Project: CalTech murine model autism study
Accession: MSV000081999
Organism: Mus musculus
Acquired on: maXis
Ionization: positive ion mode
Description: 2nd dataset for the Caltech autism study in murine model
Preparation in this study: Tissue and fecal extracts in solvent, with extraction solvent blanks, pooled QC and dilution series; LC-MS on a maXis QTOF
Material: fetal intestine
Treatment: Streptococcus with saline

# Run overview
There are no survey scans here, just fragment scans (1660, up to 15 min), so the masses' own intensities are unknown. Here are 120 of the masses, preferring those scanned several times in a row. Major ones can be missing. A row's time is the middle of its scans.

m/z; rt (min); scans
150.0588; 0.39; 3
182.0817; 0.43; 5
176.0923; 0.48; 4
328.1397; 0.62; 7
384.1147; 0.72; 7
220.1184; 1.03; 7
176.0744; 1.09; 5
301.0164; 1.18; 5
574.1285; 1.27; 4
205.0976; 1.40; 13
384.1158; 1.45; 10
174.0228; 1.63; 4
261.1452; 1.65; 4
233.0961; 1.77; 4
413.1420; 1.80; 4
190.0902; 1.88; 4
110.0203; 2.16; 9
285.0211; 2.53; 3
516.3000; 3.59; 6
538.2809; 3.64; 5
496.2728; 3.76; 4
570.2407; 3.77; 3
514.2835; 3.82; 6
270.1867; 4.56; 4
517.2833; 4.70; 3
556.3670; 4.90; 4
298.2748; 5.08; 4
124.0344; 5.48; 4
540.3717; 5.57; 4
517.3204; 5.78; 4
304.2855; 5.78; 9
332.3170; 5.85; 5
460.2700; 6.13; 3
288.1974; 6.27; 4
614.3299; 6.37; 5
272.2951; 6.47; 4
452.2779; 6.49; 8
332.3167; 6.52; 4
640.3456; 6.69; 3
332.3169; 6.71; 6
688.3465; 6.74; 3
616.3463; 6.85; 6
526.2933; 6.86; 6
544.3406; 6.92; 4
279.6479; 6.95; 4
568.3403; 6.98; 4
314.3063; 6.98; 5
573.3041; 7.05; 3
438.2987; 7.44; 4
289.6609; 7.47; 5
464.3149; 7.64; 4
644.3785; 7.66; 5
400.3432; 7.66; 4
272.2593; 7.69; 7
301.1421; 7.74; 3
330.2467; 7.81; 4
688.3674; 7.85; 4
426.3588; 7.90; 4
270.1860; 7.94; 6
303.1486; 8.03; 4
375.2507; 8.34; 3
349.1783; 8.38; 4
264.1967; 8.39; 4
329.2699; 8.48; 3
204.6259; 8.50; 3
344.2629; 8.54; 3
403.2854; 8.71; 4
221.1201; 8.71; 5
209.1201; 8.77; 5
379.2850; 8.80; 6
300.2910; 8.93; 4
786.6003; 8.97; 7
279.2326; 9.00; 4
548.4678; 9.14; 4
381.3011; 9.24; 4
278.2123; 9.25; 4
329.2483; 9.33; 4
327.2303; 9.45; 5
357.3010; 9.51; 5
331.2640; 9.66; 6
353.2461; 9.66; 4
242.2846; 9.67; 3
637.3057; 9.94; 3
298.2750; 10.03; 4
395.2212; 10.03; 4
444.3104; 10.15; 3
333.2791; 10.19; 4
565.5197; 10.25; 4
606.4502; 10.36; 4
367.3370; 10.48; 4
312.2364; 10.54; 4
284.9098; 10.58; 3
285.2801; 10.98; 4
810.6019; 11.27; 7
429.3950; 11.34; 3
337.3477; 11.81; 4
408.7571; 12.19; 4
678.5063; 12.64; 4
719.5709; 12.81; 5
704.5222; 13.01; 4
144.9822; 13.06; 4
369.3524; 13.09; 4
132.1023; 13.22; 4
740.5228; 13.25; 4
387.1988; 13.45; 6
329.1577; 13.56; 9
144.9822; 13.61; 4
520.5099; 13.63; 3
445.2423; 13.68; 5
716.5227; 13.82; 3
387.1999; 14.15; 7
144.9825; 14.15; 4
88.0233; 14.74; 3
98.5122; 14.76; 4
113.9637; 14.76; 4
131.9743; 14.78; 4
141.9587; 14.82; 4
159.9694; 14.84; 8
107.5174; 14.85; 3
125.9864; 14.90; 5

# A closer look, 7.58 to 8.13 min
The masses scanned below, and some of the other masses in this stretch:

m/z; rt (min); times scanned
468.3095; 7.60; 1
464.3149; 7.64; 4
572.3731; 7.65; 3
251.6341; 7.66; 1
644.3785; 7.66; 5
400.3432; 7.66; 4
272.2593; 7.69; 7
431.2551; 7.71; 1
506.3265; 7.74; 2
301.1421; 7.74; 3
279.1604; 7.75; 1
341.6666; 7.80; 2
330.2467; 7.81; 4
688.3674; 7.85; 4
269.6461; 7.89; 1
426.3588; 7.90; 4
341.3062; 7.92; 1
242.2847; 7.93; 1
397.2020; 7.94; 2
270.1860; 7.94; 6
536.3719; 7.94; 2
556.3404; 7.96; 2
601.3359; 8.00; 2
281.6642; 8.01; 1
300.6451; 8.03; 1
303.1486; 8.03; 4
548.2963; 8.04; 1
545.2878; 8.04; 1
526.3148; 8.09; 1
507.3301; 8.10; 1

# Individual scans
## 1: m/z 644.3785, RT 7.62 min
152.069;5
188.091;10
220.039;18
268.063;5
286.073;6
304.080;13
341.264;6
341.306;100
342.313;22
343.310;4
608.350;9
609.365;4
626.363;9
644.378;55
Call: C29H59NO12P+; most likely C29H58NO12P as [M+H]+. No structure assigned. Confidence 0.94.
Chance of each structure for C29H58NO12P [M+H]+:
- CCCCCCCCCCCCCCCCCC(=O)OCC(O)COP(=O)(O)OCCNCC1(O)OCC(O)C(O)C1O (11%)
- CCCCCCCCCCCCCCCCCC(=O)OC(CO)COP(=O)(O)OCCNCC1(O)OCC(O)C(O)C1O (4%)
- other (85%)
Assigned peaks:
- 644.378 C29H59NO12P+ (precursor)
- 341.306 C21H41O3+
- 304.080 C8H19NO9P+
- 220.039 C7H11NO5P+
- 188.091 C8H14NO4+

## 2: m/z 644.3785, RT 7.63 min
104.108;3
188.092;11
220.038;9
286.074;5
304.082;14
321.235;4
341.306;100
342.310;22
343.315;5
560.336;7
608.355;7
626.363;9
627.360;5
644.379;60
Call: C29H59NO12P+; most likely C29H58NO12P as [M+H]+. No structure assigned. Confidence 0.92.
Chance of each structure for C29H58NO12P [M+H]+:
- CCCCCCCCCCCCCCCCCC(=O)OCC(O)COP(=O)(O)OCCNCC1(O)OCC(O)C(O)C1O (10%)
- CCCCCCCCCCCCCCCCCC(=O)OC(CO)COP(=O)(O)OCCNCC1(O)OCC(O)C(O)C1O (4%)
- other (86%)
Assigned peaks:
- 644.379 C29H59NO12P+ (precursor)
- 608.355 C29H55NO10P+
- 560.336 C28H51NO8P+
- 341.306 C21H41O3+
- 304.082 C15H14NO6+
- 220.038 C7H11NO5P+
- 188.092 C8H14NO4+

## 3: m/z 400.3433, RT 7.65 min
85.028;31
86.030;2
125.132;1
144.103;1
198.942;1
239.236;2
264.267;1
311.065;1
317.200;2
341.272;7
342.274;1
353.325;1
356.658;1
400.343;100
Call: Level 3: CAR 16:0 | C23H45NO4 | [M+H]+.
Assigned peaks:
- 400.343 C23H46NO4+ (precursor)
- 85.028 C4H5O2+

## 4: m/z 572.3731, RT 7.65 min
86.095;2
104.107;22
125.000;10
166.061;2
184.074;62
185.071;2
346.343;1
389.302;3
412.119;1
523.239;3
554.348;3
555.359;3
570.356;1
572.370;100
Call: lysophosphatidylcholine; LPC 22:4; C30H54NO7P; [M+H]+.
Assigned peaks:
- 572.370 C30H55NO7P+ (precursor)
- 184.074 C5H15NO4P+
- 125.000 C2H6O4P+
- 104.107 C5H14NO+

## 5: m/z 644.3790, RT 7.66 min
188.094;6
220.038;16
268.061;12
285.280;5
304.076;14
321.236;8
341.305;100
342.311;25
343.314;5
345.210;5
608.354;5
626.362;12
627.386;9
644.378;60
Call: C29H59NO12P+; most likely C29H58NO12P as [M+H]+. No structure assigned. Confidence 0.92.
Chance of each structure for C29H58NO12P [M+H]+:
- CCCCCCCCCCCCCCCCCC(=O)OCC(O)COP(=O)(O)OCCNCC1(O)OCC(O)C(O)C1O (10%)
- CCCCCCCCCCCCCCCCCC(=O)OC(CO)COP(=O)(O)OCCNCC1(O)OCC(O)C(O)C1O (4%)
- other (86%)
Assigned peaks:
- 644.378 C29H59NO12P+ (precursor)
- 341.305 C21H41O3+
- 285.280 C18H37O2+
- 268.061 C15H10NO4+
- 220.038 C7H11NO5P+

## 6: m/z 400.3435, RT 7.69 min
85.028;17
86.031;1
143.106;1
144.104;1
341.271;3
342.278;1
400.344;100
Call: The ion is C23H46NO4+. Confidence 1.00.
Assigned peaks:
- 400.344 C23H46NO4+ (precursor)
- 341.271 C20H37O4+
- 85.028 C4H5O2+

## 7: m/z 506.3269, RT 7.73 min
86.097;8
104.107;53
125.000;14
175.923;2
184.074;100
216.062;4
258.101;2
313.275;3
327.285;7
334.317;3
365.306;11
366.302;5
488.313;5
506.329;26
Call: The ion is C25H49NO7P+. Confidence 1.00. Class: Glycerophospholipids.
Assigned peaks:
- 506.329 C25H49NO7P+ (precursor)
- 488.313 C25H47NO6P+
- 366.302 C22H40NO3+
- 365.306 C23H41O3+
- 184.074 C5H15NO4P+
- 125.000 C2H6O4P+
- 104.107 C5H14NO+
- 86.097 C5H12N+

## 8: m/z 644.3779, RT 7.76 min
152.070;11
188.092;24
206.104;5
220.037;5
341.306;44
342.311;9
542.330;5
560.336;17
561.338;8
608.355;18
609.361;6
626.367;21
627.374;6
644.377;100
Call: C29H59NO12P+; most likely C29H58NO12P as [M+H]+. No structure assigned. Confidence 0.93. Class: Glycerophospholipids.
Chance of each structure for C29H58NO12P [M+H]+:
- CCCCCCCCCCCCCCCCCC(=O)OCC(O)COP(=O)(O)OCCNCC1(O)OCC(O)C(O)C1O (32%)
- CCCCCCCCCCCCCCCCCC(=O)OC(CO)COP(=O)(O)OCCNCC1(O)OCC(O)C(O)C1O (17%)
- other (51%)
Assigned peaks:
- 644.377 C29H59NO12P+ (precursor)
- 626.367 C29H57NO11P+
- 608.355 C29H55NO10P+
- 560.336 C28H51NO8P+
- 341.306 C21H41O3+
- 220.037 C7H11NO5P+
- 188.092 C8H14NO4+
- 152.070 C8H10NO2+

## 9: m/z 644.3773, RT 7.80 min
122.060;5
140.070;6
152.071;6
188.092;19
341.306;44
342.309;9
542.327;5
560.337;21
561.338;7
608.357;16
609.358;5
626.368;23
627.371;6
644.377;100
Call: C29H59NO12P+; most likely C29H58NO12P as [M+H]+. No structure assigned. Confidence 0.94.
Chance of each structure for C29H58NO12P [M+H]+:
- CCCCCCCCCCCCCCCCCC(=O)OCC(O)COP(=O)(O)OCCNCC1(O)OCC(O)C(O)C1O (32%)
- CCCCCCCCCCCCCCCCCC(=O)OC(CO)COP(=O)(O)OCCNCC1(O)OCC(O)C(O)C1O (17%)
- other (51%)
Assigned peaks:
- 644.377 C29H59NO12P+ (precursor)
- 626.368 C29H57NO11P+
- 608.357 C29H55NO10P+
- 560.337 C28H51NO8P+
- 542.327 C28H49NO7P+
- 341.306 C21H41O3+
- 188.092 C8H14NO4+
- 152.071 C8H10NO2+
- 140.070 C7H10NO2+
- 122.060 C7H8NO+

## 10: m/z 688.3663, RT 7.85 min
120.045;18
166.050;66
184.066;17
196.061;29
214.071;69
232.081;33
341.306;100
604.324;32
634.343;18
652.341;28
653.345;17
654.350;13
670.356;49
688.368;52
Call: Level 4: C34H47F2N7O6 | [M+H]+.
Assigned peaks:
- 688.368 C34H48F2N7O6+ (precursor)
- 670.356 C34H46F2N7O5+
- 653.345 C34H46FN6O6+
- 652.341 C34H44F2N7O4+
- 634.343 C32H46F2N5O6+
- 341.306 C21H41O3+
- 214.071 C9H12NO5+
- 196.061 C9H10NO4+
- 166.050 C8H8NO3+
- 120.045 C7H6NO+

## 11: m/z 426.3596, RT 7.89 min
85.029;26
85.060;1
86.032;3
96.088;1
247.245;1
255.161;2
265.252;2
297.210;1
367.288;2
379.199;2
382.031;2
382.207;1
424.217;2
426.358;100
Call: The ion is C25H48NO4+. Confidence 0.97.
Assigned peaks:
- 426.358 C25H48NO4+ (precursor)
- 265.252 C18H33O+
- 85.029 C4H5O2+

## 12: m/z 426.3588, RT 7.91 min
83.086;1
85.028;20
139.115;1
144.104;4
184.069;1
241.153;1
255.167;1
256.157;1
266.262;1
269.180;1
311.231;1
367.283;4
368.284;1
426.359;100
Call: The ion is C25H48NO4+. Confidence 0.99.
Assigned peaks:
- 426.359 C25H48NO4+ (precursor)
- 85.028 C4H5O2+
- 83.086 C6H11+

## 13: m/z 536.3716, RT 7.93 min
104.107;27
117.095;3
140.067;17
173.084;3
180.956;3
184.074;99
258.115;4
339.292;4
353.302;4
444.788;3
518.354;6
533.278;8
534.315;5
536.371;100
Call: LPC 19:1, C27H54NO7P, [M+H]+; lysophosphatidylcholine by its class-specific fragments.
Assigned peaks:
- 536.371 C27H55NO7P+ (precursor)
- 184.074 C5H15NO4P+
- 104.107 C5H14NO+

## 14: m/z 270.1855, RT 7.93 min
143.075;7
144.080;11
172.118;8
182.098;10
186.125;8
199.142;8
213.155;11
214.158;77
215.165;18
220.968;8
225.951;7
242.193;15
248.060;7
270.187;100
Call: Tentative composition C18H24NO+.

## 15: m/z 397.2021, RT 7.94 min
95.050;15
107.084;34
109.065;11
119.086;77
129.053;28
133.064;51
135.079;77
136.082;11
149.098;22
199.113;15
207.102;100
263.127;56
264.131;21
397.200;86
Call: Tentative composition C24H29O5+. This scan alone may not settle the call.

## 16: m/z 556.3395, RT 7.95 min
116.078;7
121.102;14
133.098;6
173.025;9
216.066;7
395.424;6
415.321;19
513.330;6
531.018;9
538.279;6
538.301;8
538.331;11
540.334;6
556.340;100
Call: LPE 24:5, C29H50NO7P, [M+H]+; lysophosphatidylethanolamine by its class-specific fragments.
Assigned peaks:
- 556.340 C29H51NO7P+ (precursor)
- 538.331 C29H49NO6P+
- 415.321 C27H43O3+
- 216.066 C12H10NO3+
- 121.102 C9H13+

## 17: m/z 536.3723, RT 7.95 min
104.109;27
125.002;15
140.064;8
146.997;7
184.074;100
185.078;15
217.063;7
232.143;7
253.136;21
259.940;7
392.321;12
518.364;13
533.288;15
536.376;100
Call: LPC 19:1, C27H54NO7P, [M+H]+; lysophosphatidylcholine by its class-specific fragments.
Assigned peaks:
- 536.376 C27H55NO7P+ (precursor)
- 518.364 C27H53NO6P+
- 217.063 C9H14O4P+
- 184.074 C5H15NO4P+

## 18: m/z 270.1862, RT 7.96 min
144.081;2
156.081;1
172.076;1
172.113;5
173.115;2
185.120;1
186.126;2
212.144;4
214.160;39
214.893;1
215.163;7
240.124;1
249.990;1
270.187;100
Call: C18H24NO+; most likely C18H23NO as [M+H]+. No structure assigned. Confidence 0.88.
Assigned peaks:
- 270.187 C18H24NO+ (precursor)
- 214.160 C15H20N+
- 212.144 C15H18N+
- 172.113 C12H14N+
- 144.081 C10H10N+

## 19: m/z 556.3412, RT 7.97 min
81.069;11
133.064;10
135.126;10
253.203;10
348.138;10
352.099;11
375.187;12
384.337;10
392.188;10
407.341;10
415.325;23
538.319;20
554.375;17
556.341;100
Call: Tentative composition C29H51NO7P+. This scan alone may not settle the call.

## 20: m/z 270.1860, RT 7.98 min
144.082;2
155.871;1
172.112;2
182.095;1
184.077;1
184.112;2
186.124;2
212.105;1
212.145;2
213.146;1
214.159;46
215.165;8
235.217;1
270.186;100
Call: C18H24NO+; most likely C18H23NO as [M+H]+. No structure assigned. This scan alone may not settle the call. Confidence 0.90.
Assigned peaks:
- 270.186 C18H24NO+ (precursor)
- 214.159 C15H20N+
- 172.112 C12H14N+

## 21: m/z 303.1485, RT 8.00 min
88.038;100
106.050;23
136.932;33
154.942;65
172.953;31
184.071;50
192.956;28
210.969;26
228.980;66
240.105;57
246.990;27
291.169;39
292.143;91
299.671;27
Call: Fragments with one fitting formula: 106.050 C3H8NO3+.

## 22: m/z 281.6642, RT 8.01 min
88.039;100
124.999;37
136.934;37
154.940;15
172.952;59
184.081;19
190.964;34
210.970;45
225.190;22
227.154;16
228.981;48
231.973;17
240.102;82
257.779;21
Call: Unknown.

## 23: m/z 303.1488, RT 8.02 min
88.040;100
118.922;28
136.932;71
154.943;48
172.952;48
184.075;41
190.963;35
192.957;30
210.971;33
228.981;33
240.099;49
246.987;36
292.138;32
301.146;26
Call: Fragments with one fitting formula: 88.040 C3H6NO2+.

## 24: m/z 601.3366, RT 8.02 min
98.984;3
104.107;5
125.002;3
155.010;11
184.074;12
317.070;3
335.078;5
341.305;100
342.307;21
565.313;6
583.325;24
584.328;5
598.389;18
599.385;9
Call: Tentatively the lipid LPI 18:0 (C27H53O12P, [M+H]+). Confidence 0.60.
Assigned peaks:
- 583.325 C27H52O11P+
- 565.313 C27H50O10P+
- 341.305 C21H41O3+
- 155.010 C3H8O5P+

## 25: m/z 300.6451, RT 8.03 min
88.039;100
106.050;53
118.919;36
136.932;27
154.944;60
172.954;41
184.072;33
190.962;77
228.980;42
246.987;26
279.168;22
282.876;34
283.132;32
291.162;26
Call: Fragments with one fitting formula: 88.039 C3H6NO2+.

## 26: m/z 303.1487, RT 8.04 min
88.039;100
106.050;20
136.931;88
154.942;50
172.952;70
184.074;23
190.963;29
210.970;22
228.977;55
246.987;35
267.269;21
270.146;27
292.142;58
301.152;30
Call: Fragments with one fitting formula: 106.050 C3H8NO3+, 88.039 C3H6NO2+.

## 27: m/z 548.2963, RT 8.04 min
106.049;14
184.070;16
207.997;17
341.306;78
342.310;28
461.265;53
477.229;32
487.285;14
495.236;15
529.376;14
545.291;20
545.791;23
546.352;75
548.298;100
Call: Probably LPS 18:0, C24H48NO9P, as [M+Na]+.

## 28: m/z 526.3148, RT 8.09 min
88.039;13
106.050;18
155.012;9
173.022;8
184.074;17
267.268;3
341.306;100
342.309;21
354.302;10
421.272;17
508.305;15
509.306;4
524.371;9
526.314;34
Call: Elutes with scan 27, and the two masses fit one molecule, C24H48NO9P, as [M+Na]+ there and [M+H]+ here. So this ion is probably C24H49NO9P+.
Assigned peaks:
- 526.314 C24H49NO9P+ (precursor)
- 508.305 C24H47NO8P+
- 421.272 C21H42O6P+
- 354.302 C21H40NO3+
- 341.306 C21H41O3+
- 184.074 C5H15NO4P+
- 173.022 C3H10O6P+
- 155.012 C3H8O5P+
- 106.050 C3H8NO3+
- 88.039 C3H6NO2+

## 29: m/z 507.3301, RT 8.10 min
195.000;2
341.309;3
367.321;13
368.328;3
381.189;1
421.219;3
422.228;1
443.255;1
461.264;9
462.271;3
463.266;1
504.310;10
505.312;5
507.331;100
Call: Mass differences fit C2H7N to 462.271.

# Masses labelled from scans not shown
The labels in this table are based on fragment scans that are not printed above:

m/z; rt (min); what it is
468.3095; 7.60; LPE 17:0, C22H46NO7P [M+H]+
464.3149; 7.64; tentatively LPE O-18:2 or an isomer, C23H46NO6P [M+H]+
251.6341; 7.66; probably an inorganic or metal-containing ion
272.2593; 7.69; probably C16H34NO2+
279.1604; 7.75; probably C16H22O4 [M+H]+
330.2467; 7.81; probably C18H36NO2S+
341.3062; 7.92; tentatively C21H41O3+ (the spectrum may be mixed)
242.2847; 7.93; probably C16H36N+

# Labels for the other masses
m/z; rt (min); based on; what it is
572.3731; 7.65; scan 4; LPC 22:4, C30H54NO7P [M+H]+
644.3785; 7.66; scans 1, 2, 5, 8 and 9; probably C29H58NO12P [M+H]+
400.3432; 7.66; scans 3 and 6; CAR 16:0, C23H45NO4 [M+H]+
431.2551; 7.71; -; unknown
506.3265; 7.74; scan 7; C25H49NO7P+
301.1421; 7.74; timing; probably [M+Na]+ of the molecule that gives 279.1604 (C16H22O4)
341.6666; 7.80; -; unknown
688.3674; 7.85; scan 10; probably C34H47F2N7O6 [M+H]+
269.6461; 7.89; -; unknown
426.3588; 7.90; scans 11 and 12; C25H48NO4+
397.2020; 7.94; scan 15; tentatively C24H29O5+
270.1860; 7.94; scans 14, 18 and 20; probably C18H23NO [M+H]+
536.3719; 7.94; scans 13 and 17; LPC 19:1, C27H54NO7P [M+H]+
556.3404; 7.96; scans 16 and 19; LPE 24:5, C29H50NO7P [M+H]+
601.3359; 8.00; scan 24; tentatively LPI 18:0, C27H53O12P [M+H]+
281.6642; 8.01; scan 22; unknown
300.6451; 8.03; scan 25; unknown
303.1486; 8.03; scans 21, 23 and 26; unknown
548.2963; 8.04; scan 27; likely LPS 18:0, C24H48NO9P [M+Na]+
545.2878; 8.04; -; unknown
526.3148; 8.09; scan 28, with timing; probably [M+H]+ of the molecule that gives 548.2963 (likely LPS 18:0)
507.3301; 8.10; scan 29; unknown

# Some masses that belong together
- At 7.75 min, 2 masses probably come from one molecule, C16H22O4: 279.1604 [M+H]+ and 301.1421 [M+Na]+.
- At 8.04 min, 2 masses probably come from one molecule, likely LPS 18:0 (C24H48NO9P): 548.2963 [M+Na]+ and 526.3148 [M+H]+.